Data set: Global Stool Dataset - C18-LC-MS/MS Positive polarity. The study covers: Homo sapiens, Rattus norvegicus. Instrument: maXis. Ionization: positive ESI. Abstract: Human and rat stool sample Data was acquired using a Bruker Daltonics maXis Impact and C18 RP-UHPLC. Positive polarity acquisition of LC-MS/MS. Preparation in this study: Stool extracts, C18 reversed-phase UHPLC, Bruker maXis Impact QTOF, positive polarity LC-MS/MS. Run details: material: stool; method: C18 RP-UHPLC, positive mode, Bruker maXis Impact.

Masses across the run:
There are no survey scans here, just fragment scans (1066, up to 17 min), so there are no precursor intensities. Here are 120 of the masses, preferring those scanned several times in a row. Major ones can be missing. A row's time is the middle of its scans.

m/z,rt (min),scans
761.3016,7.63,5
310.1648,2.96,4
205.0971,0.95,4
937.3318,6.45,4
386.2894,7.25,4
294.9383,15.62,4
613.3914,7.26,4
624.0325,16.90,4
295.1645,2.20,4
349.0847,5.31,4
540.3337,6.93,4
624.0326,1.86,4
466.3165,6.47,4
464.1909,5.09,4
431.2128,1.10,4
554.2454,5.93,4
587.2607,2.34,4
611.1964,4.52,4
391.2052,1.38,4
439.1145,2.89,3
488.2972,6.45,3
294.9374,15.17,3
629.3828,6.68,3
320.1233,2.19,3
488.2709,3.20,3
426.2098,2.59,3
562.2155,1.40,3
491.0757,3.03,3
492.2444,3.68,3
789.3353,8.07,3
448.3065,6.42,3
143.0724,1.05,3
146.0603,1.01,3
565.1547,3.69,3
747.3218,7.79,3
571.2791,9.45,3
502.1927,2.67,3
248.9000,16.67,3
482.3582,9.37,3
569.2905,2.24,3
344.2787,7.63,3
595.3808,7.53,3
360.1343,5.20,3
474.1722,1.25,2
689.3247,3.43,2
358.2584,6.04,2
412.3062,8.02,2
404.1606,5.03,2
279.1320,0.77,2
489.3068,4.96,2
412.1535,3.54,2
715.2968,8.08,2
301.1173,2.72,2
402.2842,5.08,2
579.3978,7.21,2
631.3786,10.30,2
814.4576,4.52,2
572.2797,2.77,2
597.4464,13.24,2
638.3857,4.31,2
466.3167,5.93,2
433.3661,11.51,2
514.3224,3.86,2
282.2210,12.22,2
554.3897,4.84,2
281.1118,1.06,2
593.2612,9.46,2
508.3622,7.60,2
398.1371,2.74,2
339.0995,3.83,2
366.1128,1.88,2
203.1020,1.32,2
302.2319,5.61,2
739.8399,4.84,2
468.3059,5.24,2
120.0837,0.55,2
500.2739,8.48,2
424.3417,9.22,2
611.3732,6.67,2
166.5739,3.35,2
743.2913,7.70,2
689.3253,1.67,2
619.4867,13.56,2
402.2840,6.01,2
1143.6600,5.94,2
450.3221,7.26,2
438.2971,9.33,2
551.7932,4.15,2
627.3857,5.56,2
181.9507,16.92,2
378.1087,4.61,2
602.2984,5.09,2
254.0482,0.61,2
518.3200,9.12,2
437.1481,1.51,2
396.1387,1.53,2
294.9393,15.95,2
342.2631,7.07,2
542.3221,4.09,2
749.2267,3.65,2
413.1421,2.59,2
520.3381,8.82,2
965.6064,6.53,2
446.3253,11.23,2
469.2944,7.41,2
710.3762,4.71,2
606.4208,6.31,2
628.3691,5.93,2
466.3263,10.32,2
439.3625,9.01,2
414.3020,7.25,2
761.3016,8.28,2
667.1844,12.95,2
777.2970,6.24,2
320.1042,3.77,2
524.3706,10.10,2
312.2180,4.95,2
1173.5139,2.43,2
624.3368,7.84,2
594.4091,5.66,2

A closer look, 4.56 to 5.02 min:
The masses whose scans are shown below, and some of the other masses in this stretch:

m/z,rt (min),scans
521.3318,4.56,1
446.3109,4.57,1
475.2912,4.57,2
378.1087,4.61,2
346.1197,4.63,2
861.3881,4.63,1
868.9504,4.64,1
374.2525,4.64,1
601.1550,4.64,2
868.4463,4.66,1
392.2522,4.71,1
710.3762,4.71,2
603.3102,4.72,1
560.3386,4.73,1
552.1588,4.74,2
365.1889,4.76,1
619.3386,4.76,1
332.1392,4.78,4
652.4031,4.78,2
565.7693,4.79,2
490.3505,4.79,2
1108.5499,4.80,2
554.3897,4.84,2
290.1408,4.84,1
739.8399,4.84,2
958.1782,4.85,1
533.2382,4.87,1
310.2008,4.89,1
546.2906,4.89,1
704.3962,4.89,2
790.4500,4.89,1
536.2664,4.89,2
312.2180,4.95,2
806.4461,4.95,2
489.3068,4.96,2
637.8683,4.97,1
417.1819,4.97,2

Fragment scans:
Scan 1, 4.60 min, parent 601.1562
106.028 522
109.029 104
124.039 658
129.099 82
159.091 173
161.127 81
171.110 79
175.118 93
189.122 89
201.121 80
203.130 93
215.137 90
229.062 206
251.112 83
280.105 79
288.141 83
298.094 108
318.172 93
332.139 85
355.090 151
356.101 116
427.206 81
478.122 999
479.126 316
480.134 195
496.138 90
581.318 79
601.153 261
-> [M+H]+ of C30H24N4O10; a weak lead is Nicofuranose, O=C(OCC1OC(O)(COC(=O)c2cccnc2)C(OC(=O)c2cccnc2)C1OC(=O)c1cccnc1)c1cccnc1 or something close to it. (p = 0.56). Class: Carboxylic acids and derivatives.
Assigned peaks: m/z 106.028 C6H4NO+; m/z 109.029 C6H5O2+; m/z 124.039 C6H6NO2+; m/z 159.091 C10H11N2+; m/z 356.101 C21H14N3O3+; m/z 478.122 C24H20N3O8+; m/z 480.134 C24H22N3O8+; m/z 601.153 precursor

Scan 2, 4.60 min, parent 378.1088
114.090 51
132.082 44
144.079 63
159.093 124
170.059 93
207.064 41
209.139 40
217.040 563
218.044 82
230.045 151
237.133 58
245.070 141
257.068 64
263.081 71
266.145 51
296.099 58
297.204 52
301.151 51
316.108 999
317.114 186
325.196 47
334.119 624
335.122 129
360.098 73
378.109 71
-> Ranked ion formulas (unconfirmed): C18H21NO6P+ 0.47; C20H16N3O5+ 0.28. Neutral losses: CO2 to 334.119.

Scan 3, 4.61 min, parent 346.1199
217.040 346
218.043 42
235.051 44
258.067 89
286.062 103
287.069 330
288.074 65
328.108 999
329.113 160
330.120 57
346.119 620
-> Likely 3-oxociprofloxacin, O=C1CN(c2cc3c(cc2F)c(=O)c(C(=O)O)cn3C2CC2)CCN1 (C17H16FN3O4, [M+H]+). (p = 0.71). Class: Quinolines and derivatives.
Assigned peaks: m/z 286.062 C14H9FN3O3+ (C3H8O lost); m/z 287.069 C16H12FO4+ (CH5N3 lost); m/z 328.108 C17H15FN3O3+ (H2O lost); m/z 346.119 precursor
Structure candidates for C17H16FN3O4 [M+H]+, most likely first: 3-oxociprofloxacin, O=C1CN(c2cc3c(cc2F)c(=O)c(C(=O)O)cn3C2CC2)CCN1: 0.71; something else: 0.29

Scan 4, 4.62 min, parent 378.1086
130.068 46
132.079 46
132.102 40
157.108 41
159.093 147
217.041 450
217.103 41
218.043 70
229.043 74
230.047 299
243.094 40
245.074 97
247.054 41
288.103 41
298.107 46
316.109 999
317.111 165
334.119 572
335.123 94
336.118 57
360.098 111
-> Ranked ion formulas (unconfirmed): C15H19F3N3O3S+ 0.46; C17H20N3O5S+ 0.11. Neutral losses: H2O to 360.098, CO2 to 334.119.

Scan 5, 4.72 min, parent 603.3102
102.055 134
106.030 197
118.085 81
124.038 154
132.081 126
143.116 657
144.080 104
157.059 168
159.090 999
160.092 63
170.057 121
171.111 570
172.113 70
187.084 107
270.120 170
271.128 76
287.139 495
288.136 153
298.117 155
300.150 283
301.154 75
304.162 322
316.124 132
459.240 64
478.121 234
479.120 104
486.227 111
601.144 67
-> C29H43N6O8+; most likely C29H42N6O8 as [M+H]+. No structure assigned. (p = 0.96).
Assigned peaks: m/z 102.055 C4H8NO2+; m/z 106.030 C6H4NO+; m/z 118.085 C5H12NO2+; m/z 124.038 C6H6NO2+; m/z 132.081 C9H10N+; m/z 144.080 C10H10N+; m/z 159.090 C10H11N2+; m/z 287.139 C16H19N2O3+; m/z 316.124 C11H18N5O6+

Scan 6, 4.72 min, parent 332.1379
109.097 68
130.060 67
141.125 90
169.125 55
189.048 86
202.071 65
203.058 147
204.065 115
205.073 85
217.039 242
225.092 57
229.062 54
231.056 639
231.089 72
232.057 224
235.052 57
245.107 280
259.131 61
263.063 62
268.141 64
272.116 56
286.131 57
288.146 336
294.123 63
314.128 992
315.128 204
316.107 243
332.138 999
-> C17H19FN3O3+; most likely C17H18FN3O3 as [M+H]+. No structure assigned. This scan alone may not settle the call. (p = 0.88).
Assigned peaks: m/z 130.060 C4H8N3O2+; m/z 204.065 C11H10NO3+; m/z 217.039 C11H6FN2O2+; m/z 229.062 C12H9N2O3+; m/z 231.056 C12H8FN2O2+; m/z 235.052 C11H8FN2O3+ (C6H11N lost); m/z 259.131 C16H19O3+ (CFN3 lost); m/z 268.141 C16H18N3O+ (CHFO2 lost); m/z 272.116 C15H15FN3O+ (C2H4O2 lost); m/z 314.128 C17H17FN3O2+ (H2O lost); m/z 316.107 C16H15FN3O3+ (CH4 lost); m/z 332.138 precursor

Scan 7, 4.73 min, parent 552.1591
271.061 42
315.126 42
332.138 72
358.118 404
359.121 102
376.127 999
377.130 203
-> Ion formula probably C24H27FN3O11+. (p = 0.53)

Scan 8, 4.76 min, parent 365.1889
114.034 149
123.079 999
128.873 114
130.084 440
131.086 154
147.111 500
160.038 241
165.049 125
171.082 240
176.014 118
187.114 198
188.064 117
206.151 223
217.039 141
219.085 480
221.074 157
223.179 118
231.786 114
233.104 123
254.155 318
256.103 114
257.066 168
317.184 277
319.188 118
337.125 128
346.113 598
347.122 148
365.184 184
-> Neutral losses: CH4S to 317.184. Small ions: 147.111 C6H15N2O2+.

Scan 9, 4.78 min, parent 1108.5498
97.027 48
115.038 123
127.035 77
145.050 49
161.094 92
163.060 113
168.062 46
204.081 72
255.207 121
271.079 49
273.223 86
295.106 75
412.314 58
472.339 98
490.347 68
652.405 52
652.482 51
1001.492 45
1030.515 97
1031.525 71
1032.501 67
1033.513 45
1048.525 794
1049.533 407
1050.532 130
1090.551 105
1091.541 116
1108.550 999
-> [M+H]+ of C52H85NO24; a weak lead is CC(=O)OC1C(C)CNC2C(C)C3C(CC4C5CCC6CC(OC7OC(CO)C(OC8OC(CO)C(O)C(OC9OCC(O)C(O)C9O)C8OC8OC(CO)C(O)C(O)C8O)C(O)C7O)CCC6(C)C5CCC43C)OC21O or something close to it. (p = 0.64). Class: Steroids and steroid derivatives. This scan alone may not settle the call.
Assigned peaks: m/z 97.027 C5H5O2+; m/z 115.038 C5H7O3+; m/z 145.050 C6H9O4+; m/z 161.094 C11H13O+; m/z 163.060 C6H11O5+; m/z 204.081 C15H10N+; m/z 271.079 C12H15O7+; m/z 273.223 C19H29O+; m/z 472.339 C29H46NO4+; m/z 652.405 C35H58NO10+; m/z 652.482 C37H66NO8+; m/z 1001.492 C49H77O21+; m/z 1031.525 C47H83O24+ (C5H3N lost); m/z 1032.501 C49H78NO22+ (C3H8O2 lost); m/z 1033.513 C50H81O22+ (C2H5NO2 lost); m/z 1048.525 C50H82NO22+ (C2H4O2 lost); m/z 1090.551 C52H84NO23+ (H2O lost); m/z 1108.550 precursor
Structure candidates for C52H85NO24 [M+H]+, most likely first: CC(=O)OC1C(C)CNC2C(C)C3C(CC4C5CCC6CC(OC7OC(CO)C(OC8OC(CO)C(O)C(OC9OCC(O)C(O)C9O)C8OC8OC(CO)C(O)C(O)C8O)C(O)C7O)CCC6(C)C5CCC43C)OC21O: 0.14; CC(=O)OC1CC(CO)CNC12OC1CC3C4CCC5CC(OC6OC(CO)C(OC7OC(CO)C(O)C(OC8OCC(O)C(O)C8O)C7OC7OC(CO)C(O)C(O)C7O)C(O)C6O)CCC5(C)C4CCC3(C)C1C2C (in silico): 0.04; something else: 0.82

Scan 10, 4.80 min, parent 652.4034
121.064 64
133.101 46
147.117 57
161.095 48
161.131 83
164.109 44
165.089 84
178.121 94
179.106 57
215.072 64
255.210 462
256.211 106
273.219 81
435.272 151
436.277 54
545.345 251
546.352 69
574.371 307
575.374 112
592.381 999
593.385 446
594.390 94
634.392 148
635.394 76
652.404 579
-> C35H58NO10+; most likely C35H57NO10 as [M+H]+. No structure assigned. (p = 0.86).
Assigned peaks: m/z 121.064 C8H9O+; m/z 133.101 C10H13+; m/z 147.117 C11H15+; m/z 161.095 C11H13O+; m/z 161.131 C12H17+; m/z 165.089 C10H13O2+; m/z 178.121 C11H16NO+; m/z 179.106 C11H15O2+; m/z 255.210 C19H27+; m/z 273.219 C19H29O+; m/z 435.272 C25H39O6+; m/z 545.345 C32H49O7+; m/z 574.371 C33H52NO7+ (C2H6O3 lost); m/z 592.381 C33H54NO8+ (C2H4O2 lost); m/z 634.392 C35H56NO9+ (H2O lost); m/z 652.404 precursor
Structure candidates for C35H57NO10 [M+H]+, most likely first: CC(=O)OC1CC(CO)CNC12OC1CC3C4CCC5CC(OC6OC(CO)C(O)C(O)C6O)CCC5(C)C4CCC3(C)C1C2C (in silico): 0.21; something else: 0.79

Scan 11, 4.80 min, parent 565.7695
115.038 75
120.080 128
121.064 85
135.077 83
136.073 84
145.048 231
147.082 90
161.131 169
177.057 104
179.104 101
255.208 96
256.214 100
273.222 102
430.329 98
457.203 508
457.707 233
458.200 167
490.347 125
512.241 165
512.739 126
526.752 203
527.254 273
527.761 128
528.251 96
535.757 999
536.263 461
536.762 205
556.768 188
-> Neutral losses: CH2O to 535.757.

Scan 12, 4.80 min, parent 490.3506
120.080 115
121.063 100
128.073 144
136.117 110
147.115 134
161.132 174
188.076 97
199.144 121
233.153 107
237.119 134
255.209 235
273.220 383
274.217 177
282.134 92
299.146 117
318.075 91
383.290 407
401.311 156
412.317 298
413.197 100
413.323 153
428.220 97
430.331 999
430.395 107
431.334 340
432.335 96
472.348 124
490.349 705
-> Ion formula probably C29H48NO5+. (p = 0.55).
Assigned peaks: m/z 120.080 C8H10N+; m/z 121.063 C8H9O+; m/z 147.115 C11H15+; m/z 161.132 C12H17+; m/z 233.153 C15H21O2+; m/z 255.209 C19H27+; m/z 273.220 C19H29O+; m/z 274.217 C18H28NO+; m/z 282.134 C14H20NO5+; m/z 383.290 C26H39O2+; m/z 413.323 C24H45O5+ (C5H3N lost); m/z 430.331 C27H44NO3+ (C2H4O2 lost); m/z 490.349 precursor

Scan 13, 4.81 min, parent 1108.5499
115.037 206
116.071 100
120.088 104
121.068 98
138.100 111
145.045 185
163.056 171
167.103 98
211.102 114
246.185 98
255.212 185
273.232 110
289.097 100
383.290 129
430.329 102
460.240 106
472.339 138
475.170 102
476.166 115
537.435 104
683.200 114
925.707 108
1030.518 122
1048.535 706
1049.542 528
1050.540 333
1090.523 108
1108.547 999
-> [M+H]+ of C52H85NO24; a weak lead is CC(=O)OC1C(C)CNC2C(C)C3C(CC4C5CCC6CC(OC7OC(CO)C(OC8OC(CO)C(O)C(OC9OCC(O)C(O)C9O)C8OC8OC(CO)C(O)C(O)C8O)C(O)C7O)CCC6(C)C5CCC43C)OC21O or something close to it. This scan alone may not settle the call. (p = 0.66).
Assigned peaks: m/z 115.037 C5H7O3+; m/z 116.071 C5H10NO2+; m/z 246.185 C16H24NO+; m/z 255.212 C19H27+; m/z 383.290 C26H39O2+; m/z 430.329 C27H44NO3+; m/z 460.240 C18H38NO12+; m/z 472.339 C29H46NO4+; m/z 683.200 C27H39O20+; m/z 1030.518 C50H80NO21+ (C2H6O3 lost); m/z 1048.535 C50H82NO22+ (C2H4O2 lost); m/z 1049.542 C51H85O22+ (CHNO2 lost); m/z 1050.540 C50H84NO22+ (C2H2O2 lost); m/z 1108.547 precursor
Structure candidates for C52H85NO24 [M+H]+, most likely first: CC(=O)OC1C(C)CNC2C(C)C3C(CC4C5CCC6CC(OC7OC(CO)C(OC8OC(CO)C(O)C(OC9OCC(O)C(O)C9O)C8OC8OC(CO)C(O)C(O)C8O)C(O)C7O)CCC6(C)C5CCC43C)OC21O: 0.14; CC(=O)OC1CC(CO)CNC12OC1CC3C4CCC5CC(OC6OC(CO)C(OC7OC(CO)C(O)C(OC8OCC(O)C(O)C8O)C7OC7OC(CO)C(O)C(O)C7O)C(O)C6O)CCC5(C)C4CCC3(C)C1C2C (in silico): 0.04; something else: 0.82

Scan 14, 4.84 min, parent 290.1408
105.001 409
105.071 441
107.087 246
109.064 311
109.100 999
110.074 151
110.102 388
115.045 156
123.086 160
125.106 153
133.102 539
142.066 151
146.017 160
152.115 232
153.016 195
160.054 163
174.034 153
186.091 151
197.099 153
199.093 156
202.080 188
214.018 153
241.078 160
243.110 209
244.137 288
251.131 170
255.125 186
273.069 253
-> Ranked ion formulas (unconfirmed): C13H24NO4S+ 0.67. Top candidate: [M+H]+ of C13H23NO4S. Under C13H24NO4S+: assigned product ions: 251.131 C11H23O4S+, 244.137 C12H22NO2S+, 197.099 C11H17OS+, 186.091 C12H12NO+, 153.016 C7H5O4+, 133.102 C10H13+, 109.100 C8H13+, 109.064 C7H9O+, 107.087 C8H11+, 105.071 C8H9+, 105.001 C3H5O2S+. Neutral losses: CH2O2 to 244.137.

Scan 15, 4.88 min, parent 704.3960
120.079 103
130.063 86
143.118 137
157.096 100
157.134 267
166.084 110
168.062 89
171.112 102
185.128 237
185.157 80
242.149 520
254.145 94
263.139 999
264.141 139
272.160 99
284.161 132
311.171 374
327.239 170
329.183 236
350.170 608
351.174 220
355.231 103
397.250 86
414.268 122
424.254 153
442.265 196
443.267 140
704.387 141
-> C34H54N7O9+; most likely C34H53N7O9 as [M+H]+. No structure assigned. (p = 0.95).
Assigned peaks: m/z 120.079 C8H10N+; m/z 143.118 C7H15N2O+; m/z 157.096 C7H13N2O2+; m/z 157.134 C8H17N2O+; m/z 171.112 C8H15N2O2+; m/z 185.128 C9H17N2O2+; m/z 242.149 C11H20N3O3+; m/z 254.145 C7H20N5O5+; m/z 263.139 C14H19N2O3+; m/z 704.387 precursor

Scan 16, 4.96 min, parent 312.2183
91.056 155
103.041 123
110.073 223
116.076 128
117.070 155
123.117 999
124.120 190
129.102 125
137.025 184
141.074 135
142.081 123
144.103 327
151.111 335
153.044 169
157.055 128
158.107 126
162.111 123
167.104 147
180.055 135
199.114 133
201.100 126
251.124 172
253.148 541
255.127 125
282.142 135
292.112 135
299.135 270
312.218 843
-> Composition C17H30NO4+; not identified further. This scan alone may not settle the call.

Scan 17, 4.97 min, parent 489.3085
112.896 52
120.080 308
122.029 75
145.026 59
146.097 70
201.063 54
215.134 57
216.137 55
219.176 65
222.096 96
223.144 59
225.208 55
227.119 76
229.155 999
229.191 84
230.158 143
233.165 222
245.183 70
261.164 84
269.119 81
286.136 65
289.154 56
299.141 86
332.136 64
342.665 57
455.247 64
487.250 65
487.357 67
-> Ion formula probably C26H41N4O5+. (p = 0.57).
Assigned peaks: m/z 120.080 C8H10N+; m/z 146.097 C10H12N+; m/z 216.137 C14H18NO+; m/z 219.176 C15H23O+; m/z 223.144 C12H19N2O2+; m/z 227.119 C14H15N2O+; m/z 229.155 C11H21N2O3+; m/z 229.191 C12H25N2O2+; m/z 233.165 C14H21N2O+; m/z 245.183 C12H25N2O3+; m/z 261.164 C20H21+; m/z 269.119 C17H17O3+; m/z 286.136 C12H20N3O5+; m/z 289.154 C16H21N2O3+; m/z 299.141 C17H19N2O3+

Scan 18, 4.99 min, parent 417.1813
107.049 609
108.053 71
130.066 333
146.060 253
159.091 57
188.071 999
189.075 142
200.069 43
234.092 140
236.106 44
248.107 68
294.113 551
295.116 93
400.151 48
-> C25H25N2O4+; most likely C25H24N2O4 as [M+H]+. No structure assigned. (p = 0.99).
Assigned peaks: m/z 107.049 C7H7O+; m/z 130.066 C9H8N+; m/z 146.060 C9H8NO+; m/z 159.091 C10H11N2+; m/z 188.071 C11H10NO2+; m/z 200.069 C12H10NO2+; m/z 234.092 C16H12NO+; m/z 236.106 C16H14NO+; m/z 248.107 C17H14NO+; m/z 294.113 C18H16NO3+; m/z 400.151 C25H22NO4+ (NH3 lost)

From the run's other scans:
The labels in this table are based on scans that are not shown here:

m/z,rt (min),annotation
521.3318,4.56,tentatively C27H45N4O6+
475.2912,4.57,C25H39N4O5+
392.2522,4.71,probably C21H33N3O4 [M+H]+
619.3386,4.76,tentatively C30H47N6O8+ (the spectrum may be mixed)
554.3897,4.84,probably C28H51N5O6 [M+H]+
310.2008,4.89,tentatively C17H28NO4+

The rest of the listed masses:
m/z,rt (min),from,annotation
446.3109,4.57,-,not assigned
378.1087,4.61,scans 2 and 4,not assigned
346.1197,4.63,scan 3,"likely 3-oxociprofloxacin, C17H16FN3O4 [M+H]+"
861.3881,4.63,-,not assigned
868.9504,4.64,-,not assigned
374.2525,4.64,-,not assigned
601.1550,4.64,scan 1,"tentatively Nicofuranose or an isomer, C30H24N4O10 [M+H]+"
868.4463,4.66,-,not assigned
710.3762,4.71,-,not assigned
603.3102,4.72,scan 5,probably C29H42N6O8 [M+H]+
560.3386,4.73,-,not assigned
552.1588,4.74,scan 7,tentatively C24H27FN3O11+
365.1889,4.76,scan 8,not assigned
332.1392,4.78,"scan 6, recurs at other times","probably C17H18FN3O3 [M+H]+ (perhaps background, or a peak's tail)"
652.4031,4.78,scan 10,probably C35H57NO10 [M+H]+
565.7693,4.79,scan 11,not assigned
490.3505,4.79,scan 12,tentatively C29H48NO5+
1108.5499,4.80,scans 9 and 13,"tentatively CC(=O)OC1C(C)CNC2C(C)C3C(CC4C5CCC6CC(OC7OC(CO)C(OC8OC(CO)C(O)C(OC9OCC(O)C(O)C9O)C8OC8OC(CO)C(O)C(O)C8O)C(O)C7O)CCC6(C)C5CCC43C)OC21O or an isomer, C52H85NO24 [M+H]+"
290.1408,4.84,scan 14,not assigned
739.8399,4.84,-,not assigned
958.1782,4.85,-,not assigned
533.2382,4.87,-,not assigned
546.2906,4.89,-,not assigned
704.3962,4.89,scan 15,probably C34H53N7O9 [M+H]+
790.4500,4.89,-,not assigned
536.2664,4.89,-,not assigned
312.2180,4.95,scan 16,probably C17H30NO4+
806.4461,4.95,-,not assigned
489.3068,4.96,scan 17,tentatively C26H41N4O5+
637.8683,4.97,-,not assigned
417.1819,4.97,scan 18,probably C25H24N2O4 [M+H]+